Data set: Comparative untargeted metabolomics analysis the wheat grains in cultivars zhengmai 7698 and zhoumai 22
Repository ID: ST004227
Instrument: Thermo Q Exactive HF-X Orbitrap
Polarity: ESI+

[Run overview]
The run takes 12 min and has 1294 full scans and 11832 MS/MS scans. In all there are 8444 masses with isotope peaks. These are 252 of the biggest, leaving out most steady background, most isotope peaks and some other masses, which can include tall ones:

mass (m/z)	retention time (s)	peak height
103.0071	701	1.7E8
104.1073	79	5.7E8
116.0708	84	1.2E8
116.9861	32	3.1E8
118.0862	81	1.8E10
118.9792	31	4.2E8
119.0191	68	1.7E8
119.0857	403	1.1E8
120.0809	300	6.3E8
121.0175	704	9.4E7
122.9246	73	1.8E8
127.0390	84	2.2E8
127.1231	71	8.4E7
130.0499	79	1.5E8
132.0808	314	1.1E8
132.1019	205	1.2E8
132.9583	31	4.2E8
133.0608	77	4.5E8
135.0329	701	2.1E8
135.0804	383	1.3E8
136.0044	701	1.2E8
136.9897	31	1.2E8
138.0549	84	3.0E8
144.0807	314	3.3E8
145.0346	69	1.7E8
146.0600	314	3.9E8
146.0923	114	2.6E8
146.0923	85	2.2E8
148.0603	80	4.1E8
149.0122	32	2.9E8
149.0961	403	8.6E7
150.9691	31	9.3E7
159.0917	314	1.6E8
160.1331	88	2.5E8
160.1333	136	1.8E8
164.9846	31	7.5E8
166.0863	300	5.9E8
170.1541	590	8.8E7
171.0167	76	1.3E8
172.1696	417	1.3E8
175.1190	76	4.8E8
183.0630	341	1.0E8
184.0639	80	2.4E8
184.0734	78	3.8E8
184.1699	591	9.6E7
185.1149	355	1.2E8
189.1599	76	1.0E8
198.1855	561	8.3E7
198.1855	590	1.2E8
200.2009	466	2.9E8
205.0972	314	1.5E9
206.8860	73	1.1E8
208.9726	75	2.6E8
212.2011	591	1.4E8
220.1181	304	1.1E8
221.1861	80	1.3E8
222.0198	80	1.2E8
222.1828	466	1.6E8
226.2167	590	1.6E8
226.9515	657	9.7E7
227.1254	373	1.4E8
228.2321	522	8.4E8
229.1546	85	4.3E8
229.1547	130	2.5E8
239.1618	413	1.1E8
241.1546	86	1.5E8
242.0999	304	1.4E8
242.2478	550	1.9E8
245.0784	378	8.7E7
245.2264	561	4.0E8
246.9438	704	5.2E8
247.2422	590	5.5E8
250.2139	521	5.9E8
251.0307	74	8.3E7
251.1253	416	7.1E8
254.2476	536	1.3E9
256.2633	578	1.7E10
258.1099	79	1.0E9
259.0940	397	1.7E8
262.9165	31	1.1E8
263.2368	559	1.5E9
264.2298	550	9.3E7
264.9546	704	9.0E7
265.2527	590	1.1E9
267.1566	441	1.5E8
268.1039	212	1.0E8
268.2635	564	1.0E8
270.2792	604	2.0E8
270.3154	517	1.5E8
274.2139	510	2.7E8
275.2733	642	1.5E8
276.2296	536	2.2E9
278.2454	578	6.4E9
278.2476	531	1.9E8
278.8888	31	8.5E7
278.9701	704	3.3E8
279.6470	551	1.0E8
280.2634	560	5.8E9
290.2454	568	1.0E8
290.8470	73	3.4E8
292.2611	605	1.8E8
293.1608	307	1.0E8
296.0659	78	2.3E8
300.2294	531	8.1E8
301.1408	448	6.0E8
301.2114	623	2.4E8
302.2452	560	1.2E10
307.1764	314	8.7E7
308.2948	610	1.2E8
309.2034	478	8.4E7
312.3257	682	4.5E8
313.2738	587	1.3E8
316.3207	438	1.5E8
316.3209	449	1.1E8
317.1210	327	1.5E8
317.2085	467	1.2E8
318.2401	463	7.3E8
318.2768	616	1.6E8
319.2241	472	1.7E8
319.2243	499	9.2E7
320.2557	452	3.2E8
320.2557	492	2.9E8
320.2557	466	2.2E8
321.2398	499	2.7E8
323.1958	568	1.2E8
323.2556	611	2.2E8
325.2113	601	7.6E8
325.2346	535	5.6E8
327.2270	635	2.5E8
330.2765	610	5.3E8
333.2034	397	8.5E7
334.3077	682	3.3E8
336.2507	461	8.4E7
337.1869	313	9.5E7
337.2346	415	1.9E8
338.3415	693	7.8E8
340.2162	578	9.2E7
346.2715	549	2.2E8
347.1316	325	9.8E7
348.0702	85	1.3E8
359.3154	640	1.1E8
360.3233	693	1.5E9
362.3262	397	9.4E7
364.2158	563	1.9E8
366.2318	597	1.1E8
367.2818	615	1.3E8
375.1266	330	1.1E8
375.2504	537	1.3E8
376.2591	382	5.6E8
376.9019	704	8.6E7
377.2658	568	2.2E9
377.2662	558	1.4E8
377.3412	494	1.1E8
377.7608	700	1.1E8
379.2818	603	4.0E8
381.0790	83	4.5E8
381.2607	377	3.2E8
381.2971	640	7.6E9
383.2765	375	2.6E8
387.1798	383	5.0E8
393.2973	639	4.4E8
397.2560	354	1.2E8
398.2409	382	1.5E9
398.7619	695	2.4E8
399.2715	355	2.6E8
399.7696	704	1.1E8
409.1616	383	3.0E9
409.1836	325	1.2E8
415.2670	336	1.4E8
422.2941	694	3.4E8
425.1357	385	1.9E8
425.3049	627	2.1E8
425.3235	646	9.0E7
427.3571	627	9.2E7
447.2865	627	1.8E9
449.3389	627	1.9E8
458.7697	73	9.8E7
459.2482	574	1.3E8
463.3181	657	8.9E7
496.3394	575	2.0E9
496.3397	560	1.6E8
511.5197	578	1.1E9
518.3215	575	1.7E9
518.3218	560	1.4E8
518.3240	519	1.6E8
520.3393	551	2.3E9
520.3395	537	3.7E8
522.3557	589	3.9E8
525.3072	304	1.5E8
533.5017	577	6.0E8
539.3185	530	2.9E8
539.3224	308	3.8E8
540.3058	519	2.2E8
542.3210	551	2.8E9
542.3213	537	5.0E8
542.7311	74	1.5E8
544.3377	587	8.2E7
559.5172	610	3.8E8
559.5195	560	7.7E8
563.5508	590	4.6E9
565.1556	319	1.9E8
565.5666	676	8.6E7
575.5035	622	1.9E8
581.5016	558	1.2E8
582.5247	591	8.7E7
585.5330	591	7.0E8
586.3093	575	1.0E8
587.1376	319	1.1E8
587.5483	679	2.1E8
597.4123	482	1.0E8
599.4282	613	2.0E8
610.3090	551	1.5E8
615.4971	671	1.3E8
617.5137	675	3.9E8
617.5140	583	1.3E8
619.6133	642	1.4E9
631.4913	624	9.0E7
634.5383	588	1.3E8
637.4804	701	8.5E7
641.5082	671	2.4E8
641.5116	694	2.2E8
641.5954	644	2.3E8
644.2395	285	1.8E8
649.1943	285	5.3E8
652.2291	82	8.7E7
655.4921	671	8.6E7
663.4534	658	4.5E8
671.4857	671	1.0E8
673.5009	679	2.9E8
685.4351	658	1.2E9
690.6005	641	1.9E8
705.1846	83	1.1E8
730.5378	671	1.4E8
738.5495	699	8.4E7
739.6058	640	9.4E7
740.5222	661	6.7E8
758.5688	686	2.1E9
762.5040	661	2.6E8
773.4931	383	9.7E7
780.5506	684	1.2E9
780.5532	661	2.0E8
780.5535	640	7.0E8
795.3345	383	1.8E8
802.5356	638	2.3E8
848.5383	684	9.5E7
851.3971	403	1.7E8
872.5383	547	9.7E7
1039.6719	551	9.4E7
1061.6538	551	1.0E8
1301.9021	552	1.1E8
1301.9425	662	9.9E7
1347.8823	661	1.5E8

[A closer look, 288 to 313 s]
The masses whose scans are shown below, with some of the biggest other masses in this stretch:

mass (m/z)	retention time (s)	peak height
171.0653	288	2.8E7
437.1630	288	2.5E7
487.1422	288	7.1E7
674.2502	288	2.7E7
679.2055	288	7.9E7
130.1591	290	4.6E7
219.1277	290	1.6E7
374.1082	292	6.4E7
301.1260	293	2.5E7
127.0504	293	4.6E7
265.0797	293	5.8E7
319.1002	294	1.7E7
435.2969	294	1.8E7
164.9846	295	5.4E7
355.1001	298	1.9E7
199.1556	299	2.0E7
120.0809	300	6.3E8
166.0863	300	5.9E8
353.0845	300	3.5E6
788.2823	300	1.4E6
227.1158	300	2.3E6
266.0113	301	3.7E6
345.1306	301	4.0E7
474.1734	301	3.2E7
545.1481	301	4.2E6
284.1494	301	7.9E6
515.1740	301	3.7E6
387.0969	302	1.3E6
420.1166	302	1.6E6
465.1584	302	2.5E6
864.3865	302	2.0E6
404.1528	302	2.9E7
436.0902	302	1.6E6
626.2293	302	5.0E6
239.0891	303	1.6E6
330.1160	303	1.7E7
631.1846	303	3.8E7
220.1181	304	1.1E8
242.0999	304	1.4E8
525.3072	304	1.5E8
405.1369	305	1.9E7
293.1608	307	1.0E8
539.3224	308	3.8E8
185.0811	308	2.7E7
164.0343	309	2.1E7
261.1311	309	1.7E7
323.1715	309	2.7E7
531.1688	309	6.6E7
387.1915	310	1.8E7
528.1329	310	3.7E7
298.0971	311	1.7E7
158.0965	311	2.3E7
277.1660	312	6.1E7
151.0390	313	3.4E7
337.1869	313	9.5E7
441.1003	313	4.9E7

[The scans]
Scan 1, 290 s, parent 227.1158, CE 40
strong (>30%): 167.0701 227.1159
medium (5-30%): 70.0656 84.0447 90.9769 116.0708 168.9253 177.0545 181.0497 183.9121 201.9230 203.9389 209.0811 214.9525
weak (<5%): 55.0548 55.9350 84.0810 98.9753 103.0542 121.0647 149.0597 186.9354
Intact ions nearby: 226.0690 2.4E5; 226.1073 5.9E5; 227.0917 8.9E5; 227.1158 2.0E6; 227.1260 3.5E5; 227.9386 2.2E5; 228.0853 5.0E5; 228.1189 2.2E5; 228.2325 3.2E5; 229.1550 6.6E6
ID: Reads as inorganic or metal-containing ion. A better scan would help confirm this.

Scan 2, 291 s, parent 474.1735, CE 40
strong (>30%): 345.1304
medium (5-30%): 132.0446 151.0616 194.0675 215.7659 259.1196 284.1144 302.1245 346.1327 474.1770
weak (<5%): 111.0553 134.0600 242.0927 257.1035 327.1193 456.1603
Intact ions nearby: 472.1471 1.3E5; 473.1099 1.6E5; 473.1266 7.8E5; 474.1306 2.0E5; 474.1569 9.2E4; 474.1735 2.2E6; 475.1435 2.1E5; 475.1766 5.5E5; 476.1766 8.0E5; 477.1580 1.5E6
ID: Likely Folinic acid, Nc1nc(=O)c2c([nH]1)NCC(CNc1ccc(C(=O)NC(CCC(=O)O)C(=O)O)cc1)N2C=O (C20H23N7O7, [M+H]+).
Possible structures for C20H23N7O7 [M+H]+ (probability): Folinic acid, Nc1nc(=O)c2c([nH]1)NCC(CNc1ccc(C(=O)NC(CCC(=O)O)C(=O)O)cc1)N2C=O, p=0.71; something else, p=0.29
Peak assignments: 132.0446 C8H6NO+; 134.0600 C8H8NO+; 151.0616 C6H7N4O+; 194.0675 C7H8N5O2+ (*C1CNc2[nH]c(N)nc(=O)c2N1C=O); 242.0927 C13H12N3O2+; 259.1196 C13H15N4O2+; 327.1193 C14H19N2O7+; 345.1304 C15H17N6O4+; 474.1770 C20H24N7O7+ precursor

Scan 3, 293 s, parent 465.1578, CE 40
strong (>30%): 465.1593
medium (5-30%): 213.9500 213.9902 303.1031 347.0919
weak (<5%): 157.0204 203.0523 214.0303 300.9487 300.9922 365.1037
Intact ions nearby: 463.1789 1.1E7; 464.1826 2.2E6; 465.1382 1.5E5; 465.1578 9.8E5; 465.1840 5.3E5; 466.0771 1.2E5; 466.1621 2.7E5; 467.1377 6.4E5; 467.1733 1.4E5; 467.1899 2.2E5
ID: Best ion formula, uncertain: C17H30NaO13+. A better scan would help confirm this.

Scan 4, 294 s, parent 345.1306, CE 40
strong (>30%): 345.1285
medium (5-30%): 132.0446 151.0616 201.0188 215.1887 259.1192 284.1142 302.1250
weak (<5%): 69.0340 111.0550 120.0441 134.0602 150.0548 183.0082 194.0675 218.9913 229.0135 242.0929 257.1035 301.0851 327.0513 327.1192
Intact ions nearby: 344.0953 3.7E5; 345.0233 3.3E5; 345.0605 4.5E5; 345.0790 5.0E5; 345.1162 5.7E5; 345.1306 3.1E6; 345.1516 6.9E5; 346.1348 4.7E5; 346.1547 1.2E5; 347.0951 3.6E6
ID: Comes out with scan 2, whose fragments include this mass, so it may be a piece broken off in the ion source. Without that clue: Precursor loses HNCO to 302.1250. Tentative formulas, best first: C15H17N6O4+ 0.54; C14H21N2O8+ 0.11. The first would be C15H16N6O4 as [M+H]+. If C15H17N6O4+: fragments: 302.1250 C14H16N5O3+, 284.1142 C14H14N5O2+, 259.1192 C13H15N4O2+, 257.1035 C13H13N4O2+, 242.0929 C13H12N3O2+, 194.0675 C7H8N5O2+, 151.0616 C6H7N4O+, 150.0548 C8H8NO2+, 134.0602 C8H8NO+, 132.0446 C8H6NO+, 120.0441 C7H6NO+, 111.0550 C5H7N2O+, 69.0340 C4H5O+. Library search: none.

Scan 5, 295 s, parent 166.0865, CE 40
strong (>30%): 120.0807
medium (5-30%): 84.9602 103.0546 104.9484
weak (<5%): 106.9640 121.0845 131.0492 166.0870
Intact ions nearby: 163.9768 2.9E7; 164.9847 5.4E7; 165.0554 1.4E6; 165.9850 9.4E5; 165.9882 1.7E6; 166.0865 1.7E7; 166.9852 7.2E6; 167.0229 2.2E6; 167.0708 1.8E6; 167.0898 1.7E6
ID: Ion formula C9H12NO2+; adduct and structure open. Class: Carboxylic acids and derivatives.
Peak assignments: 103.0546 C8H7+ (loss of CH5NO2); 120.0807 C8H10N+ (loss of CH2O2); 166.0870 C9H12NO2+ precursor

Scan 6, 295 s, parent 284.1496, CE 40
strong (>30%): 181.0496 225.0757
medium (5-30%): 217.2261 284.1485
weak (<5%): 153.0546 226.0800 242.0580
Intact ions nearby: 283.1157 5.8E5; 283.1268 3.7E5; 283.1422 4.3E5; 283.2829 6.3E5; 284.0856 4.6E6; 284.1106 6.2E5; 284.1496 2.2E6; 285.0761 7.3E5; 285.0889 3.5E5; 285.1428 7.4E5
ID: C14H22NO5+; most likely C14H22NO5 as [M]+. No structure assigned.
Possible structures for C14H22NO5 [M]+ (probability): COc1cc(C(=O)OCC[N+](C)(C)C)cc(OC)c1O (in silico), p=0.15; something else, p=0.85
Peak assignments: 181.0496 C9H9O4+; 225.0757 C11H13O5+ (loss of C3H9N); 284.1485 C14H22NO5+ precursor

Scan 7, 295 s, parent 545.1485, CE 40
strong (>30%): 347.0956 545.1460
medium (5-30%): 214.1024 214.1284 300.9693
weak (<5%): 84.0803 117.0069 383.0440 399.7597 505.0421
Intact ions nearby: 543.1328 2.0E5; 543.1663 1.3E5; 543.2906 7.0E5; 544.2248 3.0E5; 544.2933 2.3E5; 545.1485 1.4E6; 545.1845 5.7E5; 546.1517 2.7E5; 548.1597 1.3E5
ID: By mass alone: 84.0803 C5H10N+. No confident formula. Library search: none.

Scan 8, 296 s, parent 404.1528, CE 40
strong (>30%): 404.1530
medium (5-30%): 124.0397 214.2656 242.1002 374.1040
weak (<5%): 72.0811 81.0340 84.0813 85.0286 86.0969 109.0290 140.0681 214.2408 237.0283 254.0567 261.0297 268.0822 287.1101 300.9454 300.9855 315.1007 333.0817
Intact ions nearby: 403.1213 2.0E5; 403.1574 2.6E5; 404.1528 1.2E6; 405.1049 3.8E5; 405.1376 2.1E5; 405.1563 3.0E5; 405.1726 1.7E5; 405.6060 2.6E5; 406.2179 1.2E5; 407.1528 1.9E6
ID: Ion formula C15H27NNaO10+; adduct and structure open. A better scan would help confirm this.

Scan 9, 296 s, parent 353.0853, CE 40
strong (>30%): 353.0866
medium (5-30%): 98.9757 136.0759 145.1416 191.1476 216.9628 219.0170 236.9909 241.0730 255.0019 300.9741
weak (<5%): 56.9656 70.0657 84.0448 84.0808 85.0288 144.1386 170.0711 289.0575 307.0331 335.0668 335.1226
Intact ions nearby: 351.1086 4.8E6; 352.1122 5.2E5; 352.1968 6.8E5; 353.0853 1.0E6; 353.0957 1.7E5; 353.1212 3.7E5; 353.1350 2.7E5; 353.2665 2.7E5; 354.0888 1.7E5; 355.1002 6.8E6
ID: By mass alone: 170.0711 C10H8N3+, 144.1386 C8H18NO+, 136.0759 C8H10NO+, 85.0288 C4H5O2+, 84.0808 C5H10N+, 84.0448 C4H6NO+, 70.0657 C4H8N+. No confident formula. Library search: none. The spectrum may be mixed.

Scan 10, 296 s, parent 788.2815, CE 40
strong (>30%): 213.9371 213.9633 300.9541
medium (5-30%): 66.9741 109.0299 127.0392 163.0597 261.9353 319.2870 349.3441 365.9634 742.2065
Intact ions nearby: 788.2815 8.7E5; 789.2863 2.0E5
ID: Best ion formula, uncertain: C31H50NO22+. Another ion of the same compound would help confirm this. Some main peaks are unassigned, so the spectrum may be mixed.

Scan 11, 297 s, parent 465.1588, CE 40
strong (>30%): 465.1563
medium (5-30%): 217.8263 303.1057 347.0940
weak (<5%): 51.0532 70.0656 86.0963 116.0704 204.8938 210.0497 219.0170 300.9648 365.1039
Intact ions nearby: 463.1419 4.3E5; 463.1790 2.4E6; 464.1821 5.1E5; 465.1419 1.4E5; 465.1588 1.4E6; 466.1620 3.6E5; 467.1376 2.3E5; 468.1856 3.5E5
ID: Precursor loses C6H10O5 to 303.1057. By mass alone: 116.0704 C5H10NO2+, 86.0963 C5H12N+, 70.0656 C4H8N+. No confident formula. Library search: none.

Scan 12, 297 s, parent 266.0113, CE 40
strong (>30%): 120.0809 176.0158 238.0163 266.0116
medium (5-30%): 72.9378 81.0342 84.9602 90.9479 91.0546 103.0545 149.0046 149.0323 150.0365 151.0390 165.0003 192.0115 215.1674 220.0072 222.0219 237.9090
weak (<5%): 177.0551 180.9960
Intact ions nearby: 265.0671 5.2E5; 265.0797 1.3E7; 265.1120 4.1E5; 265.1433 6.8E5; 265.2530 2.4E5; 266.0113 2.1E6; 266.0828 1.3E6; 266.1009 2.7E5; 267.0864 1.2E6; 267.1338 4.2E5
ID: Precursor loses CO to 238.0163. By mass alone: 103.0545 C8H7+, 91.0546 C7H7+, 81.0342 C5H5O+. No confident formula. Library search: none.

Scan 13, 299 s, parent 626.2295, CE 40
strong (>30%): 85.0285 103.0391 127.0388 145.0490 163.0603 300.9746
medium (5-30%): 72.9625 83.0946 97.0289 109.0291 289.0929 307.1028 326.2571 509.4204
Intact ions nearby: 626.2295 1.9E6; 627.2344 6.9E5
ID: C25H40NO17+; most likely C25H36O17 as [M+NH4]+. No structure assigned.
Peak assignments: 85.0285 C4H5O2+; 97.0289 C5H5O2+; 103.0391 C4H7O3+; 109.0291 C6H5O2+; 127.0388 C6H7O3+; 145.0490 C6H9O4+; 163.0603 C6H11O5+; 289.0929 C12H17O8+; 307.1028 C12H19O9+

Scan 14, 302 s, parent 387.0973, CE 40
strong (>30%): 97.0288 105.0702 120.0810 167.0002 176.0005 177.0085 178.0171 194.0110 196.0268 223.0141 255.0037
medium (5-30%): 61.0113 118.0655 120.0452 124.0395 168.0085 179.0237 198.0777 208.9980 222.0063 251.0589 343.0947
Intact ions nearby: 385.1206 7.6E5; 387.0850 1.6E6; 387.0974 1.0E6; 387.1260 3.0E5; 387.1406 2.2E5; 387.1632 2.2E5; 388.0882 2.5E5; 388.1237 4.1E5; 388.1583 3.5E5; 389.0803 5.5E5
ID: By mass alone: 124.0395 C6H6NO2+, 120.0810 C8H10N+, 118.0655 C8H8N+, 105.0702 C8H9+, 97.0288 C5H5O2+. Tentative formulas, best first: C14H19N4O7S+ 0.38. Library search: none. The spectrum may be mixed.

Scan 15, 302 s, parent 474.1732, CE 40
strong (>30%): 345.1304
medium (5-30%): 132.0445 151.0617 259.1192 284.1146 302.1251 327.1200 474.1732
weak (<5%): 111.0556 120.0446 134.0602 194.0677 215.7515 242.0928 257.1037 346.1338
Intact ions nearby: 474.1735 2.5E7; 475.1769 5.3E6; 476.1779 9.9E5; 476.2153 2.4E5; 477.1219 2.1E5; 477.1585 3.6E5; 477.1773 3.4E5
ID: Likely Folinic acid, Nc1nc(=O)c2c([nH]1)NCC(CNc1ccc(C(=O)NC(CCC(=O)O)C(=O)O)cc1)N2C=O (C20H23N7O7, [M+H]+).
Possible structures for C20H23N7O7 [M+H]+ (probability): Folinic acid, Nc1nc(=O)c2c([nH]1)NCC(CNc1ccc(C(=O)NC(CCC(=O)O)C(=O)O)cc1)N2C=O, p=0.71; something else, p=0.29
Peak assignments: 132.0445 C8H6NO+; 151.0617 C6H7N4O+; 194.0677 C7H8N5O2+ (*C1CNc2[nH]c(N)nc(=O)c2N1C=O); 242.0928 C13H12N3O2+; 345.1304 C15H17N6O4+; 474.1732 C20H24N7O7+ precursor

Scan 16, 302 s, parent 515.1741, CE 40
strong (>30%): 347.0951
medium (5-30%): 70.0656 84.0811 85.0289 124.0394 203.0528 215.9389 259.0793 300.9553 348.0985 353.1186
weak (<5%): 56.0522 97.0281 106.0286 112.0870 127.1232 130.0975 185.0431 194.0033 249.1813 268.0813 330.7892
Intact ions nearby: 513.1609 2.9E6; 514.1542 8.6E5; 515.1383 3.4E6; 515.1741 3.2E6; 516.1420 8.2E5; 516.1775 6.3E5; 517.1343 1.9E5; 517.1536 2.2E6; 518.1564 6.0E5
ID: C21H32NaO13+; most likely C21H32O13 as [M+Na]+. No structure assigned.
Peak assignments: 85.0289 C4H5O2+; 185.0431 C6H10NaO5+; 203.0528 C6H12NaO6+; 259.0793 C9H16NaO7+; 347.0951 C12H20NaO10+

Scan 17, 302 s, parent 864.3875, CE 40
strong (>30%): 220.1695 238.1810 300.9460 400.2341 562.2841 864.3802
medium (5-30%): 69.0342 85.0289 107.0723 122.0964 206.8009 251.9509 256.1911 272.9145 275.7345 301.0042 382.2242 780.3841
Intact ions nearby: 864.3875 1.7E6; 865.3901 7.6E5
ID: By mass alone: 122.0964 C8H12N+, 85.0289 C4H5O2+, 69.0342 C4H5O+. No confident formula. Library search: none.

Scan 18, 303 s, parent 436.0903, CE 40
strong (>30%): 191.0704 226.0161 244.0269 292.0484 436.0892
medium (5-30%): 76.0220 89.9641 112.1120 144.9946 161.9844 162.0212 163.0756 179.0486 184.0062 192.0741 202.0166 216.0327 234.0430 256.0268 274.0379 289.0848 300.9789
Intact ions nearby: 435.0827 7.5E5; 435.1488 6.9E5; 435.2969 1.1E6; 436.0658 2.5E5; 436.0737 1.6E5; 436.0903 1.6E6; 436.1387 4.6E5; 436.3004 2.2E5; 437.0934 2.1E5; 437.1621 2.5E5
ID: Precursor loses C6H10O5 to 274.0379, C6H12O6 to 256.0268. By mass alone: 112.1120 C7H14N+. No confident formula. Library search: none.

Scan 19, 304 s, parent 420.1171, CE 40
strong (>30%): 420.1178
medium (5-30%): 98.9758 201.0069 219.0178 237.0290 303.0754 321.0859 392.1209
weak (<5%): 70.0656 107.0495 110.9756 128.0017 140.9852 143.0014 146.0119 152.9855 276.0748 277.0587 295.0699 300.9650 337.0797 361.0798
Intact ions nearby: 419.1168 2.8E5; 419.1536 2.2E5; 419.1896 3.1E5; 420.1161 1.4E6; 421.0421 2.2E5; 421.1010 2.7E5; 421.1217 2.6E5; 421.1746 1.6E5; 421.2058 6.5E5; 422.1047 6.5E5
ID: By mass alone: 107.0495 C7H7O+, 70.0656 C4H8N+. No confident formula. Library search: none.

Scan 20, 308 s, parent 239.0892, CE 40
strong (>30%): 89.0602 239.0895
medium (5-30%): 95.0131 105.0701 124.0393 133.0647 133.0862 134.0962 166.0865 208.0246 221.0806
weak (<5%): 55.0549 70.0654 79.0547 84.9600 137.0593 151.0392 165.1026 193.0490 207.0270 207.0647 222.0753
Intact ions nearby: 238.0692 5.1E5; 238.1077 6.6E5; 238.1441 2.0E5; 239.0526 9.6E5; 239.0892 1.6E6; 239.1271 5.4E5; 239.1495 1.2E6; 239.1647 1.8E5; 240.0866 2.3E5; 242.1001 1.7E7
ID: Best ion formula, uncertain: C10H16NaO5+. This spectrum alone may not be enough to confirm it. The spectrum may be mixed.
Peak assignments: 55.0549 C4H7+; 79.0547 C6H7+; 89.0602 C4H9O2+; 95.0131 C5H3O2+; 105.0701 C8H9+; 133.0647 C9H9O+; 133.0862 C6H13O3+; 137.0593 C8H9O2+; 151.0392 C8H7O3+; 239.0895 C10H16NaO5+ precursor

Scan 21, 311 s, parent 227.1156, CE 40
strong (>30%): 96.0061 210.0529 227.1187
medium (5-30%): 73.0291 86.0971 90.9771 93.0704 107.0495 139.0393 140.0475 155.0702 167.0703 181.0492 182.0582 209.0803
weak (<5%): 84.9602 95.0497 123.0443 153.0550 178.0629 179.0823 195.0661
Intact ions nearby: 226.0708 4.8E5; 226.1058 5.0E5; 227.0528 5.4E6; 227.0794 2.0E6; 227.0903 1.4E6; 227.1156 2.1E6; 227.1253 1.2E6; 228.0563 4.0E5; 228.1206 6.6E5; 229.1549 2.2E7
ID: Ion formula C12H16N2NaO+; adduct and structure open. Another ion of the same compound would help confirm this. The spectrum may be mixed.

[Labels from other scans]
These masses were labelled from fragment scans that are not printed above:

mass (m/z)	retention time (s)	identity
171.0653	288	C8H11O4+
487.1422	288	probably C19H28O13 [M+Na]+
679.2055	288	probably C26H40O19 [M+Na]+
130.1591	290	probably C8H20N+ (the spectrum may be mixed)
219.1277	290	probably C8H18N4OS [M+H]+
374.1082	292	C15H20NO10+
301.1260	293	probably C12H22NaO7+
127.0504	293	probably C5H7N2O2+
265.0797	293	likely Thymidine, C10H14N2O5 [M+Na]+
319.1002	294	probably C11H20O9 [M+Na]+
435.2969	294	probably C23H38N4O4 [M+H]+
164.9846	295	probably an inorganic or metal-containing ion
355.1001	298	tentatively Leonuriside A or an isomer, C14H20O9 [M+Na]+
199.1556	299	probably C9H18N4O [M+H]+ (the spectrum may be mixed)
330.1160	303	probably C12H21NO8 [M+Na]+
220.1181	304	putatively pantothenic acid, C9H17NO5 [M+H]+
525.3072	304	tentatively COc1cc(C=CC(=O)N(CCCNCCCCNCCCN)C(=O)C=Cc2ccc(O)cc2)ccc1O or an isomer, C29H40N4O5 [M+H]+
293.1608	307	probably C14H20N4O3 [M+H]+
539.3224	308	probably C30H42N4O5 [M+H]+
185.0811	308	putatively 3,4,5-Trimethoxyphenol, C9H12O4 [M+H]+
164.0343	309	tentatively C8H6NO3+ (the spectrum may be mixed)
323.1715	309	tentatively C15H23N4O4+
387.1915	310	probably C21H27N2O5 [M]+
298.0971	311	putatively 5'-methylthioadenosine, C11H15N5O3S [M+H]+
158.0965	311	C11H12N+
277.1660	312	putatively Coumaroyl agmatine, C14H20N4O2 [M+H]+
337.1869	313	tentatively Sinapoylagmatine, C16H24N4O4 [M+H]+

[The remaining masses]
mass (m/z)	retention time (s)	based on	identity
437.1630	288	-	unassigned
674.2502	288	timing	probably [M+NH4]+ of the molecule that gives 679.2055 (C26H40O19)
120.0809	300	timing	probably an in-source fragment of the molecule that gives 166.0863 (C9H12NO2+)
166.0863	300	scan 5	C9H12NO2+
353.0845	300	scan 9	unassigned
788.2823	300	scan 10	tentatively C31H50NO22+ (the spectrum may be mixed)
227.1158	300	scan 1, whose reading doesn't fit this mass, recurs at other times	unassigned (perhaps background, or a peak's tail)
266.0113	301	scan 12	unassigned
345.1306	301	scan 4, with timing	probably an in-source fragment of the molecule that gives 474.1734 (likely Folinic acid)
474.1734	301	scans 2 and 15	likely Folinic acid, C20H23N7O7 [M+H]+
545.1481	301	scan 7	unassigned
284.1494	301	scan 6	probably C14H22NO5 [M]+
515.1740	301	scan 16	probably C21H32O13 [M+Na]+
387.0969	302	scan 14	unassigned
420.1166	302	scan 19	unassigned
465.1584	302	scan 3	tentatively C17H30NaO13+
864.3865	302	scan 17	unassigned
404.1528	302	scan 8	probably C15H27NNaO10+
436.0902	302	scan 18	unassigned
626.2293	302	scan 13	probably C25H36O17 [M+NH4]+
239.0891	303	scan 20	tentatively C10H16NaO5+ (the spectrum may be mixed)
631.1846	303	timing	probably [M+Na]+ of the molecule that gives 626.2293 (C25H36O17)
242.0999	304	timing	probably [M+Na]+ of the molecule that gives 220.1181 (putatively pantothenic acid)
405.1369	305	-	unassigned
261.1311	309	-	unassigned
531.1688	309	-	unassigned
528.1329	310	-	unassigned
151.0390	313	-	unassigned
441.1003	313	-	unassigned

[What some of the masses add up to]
- At 288 s, 2 masses probably come from one molecule, C26H40O19: 679.2055 [M+Na]+ and 674.2502 [M+NH4]+.
- At 301 s, 2 masses probably come from one molecule, likely Folinic acid (C20H23N7O7): 474.1734 [M+H]+ and 345.1306 fragment.
- At 302 s, 2 masses probably come from one molecule, C25H36O17: 626.2293 [M+NH4]+ and 631.1846 [M+Na]+.
- At 304 s, 2 masses probably come from one molecule, putatively pantothenic acid (C9H17NO5): 220.1181 [M+H]+ and 242.0999 [M+Na]+.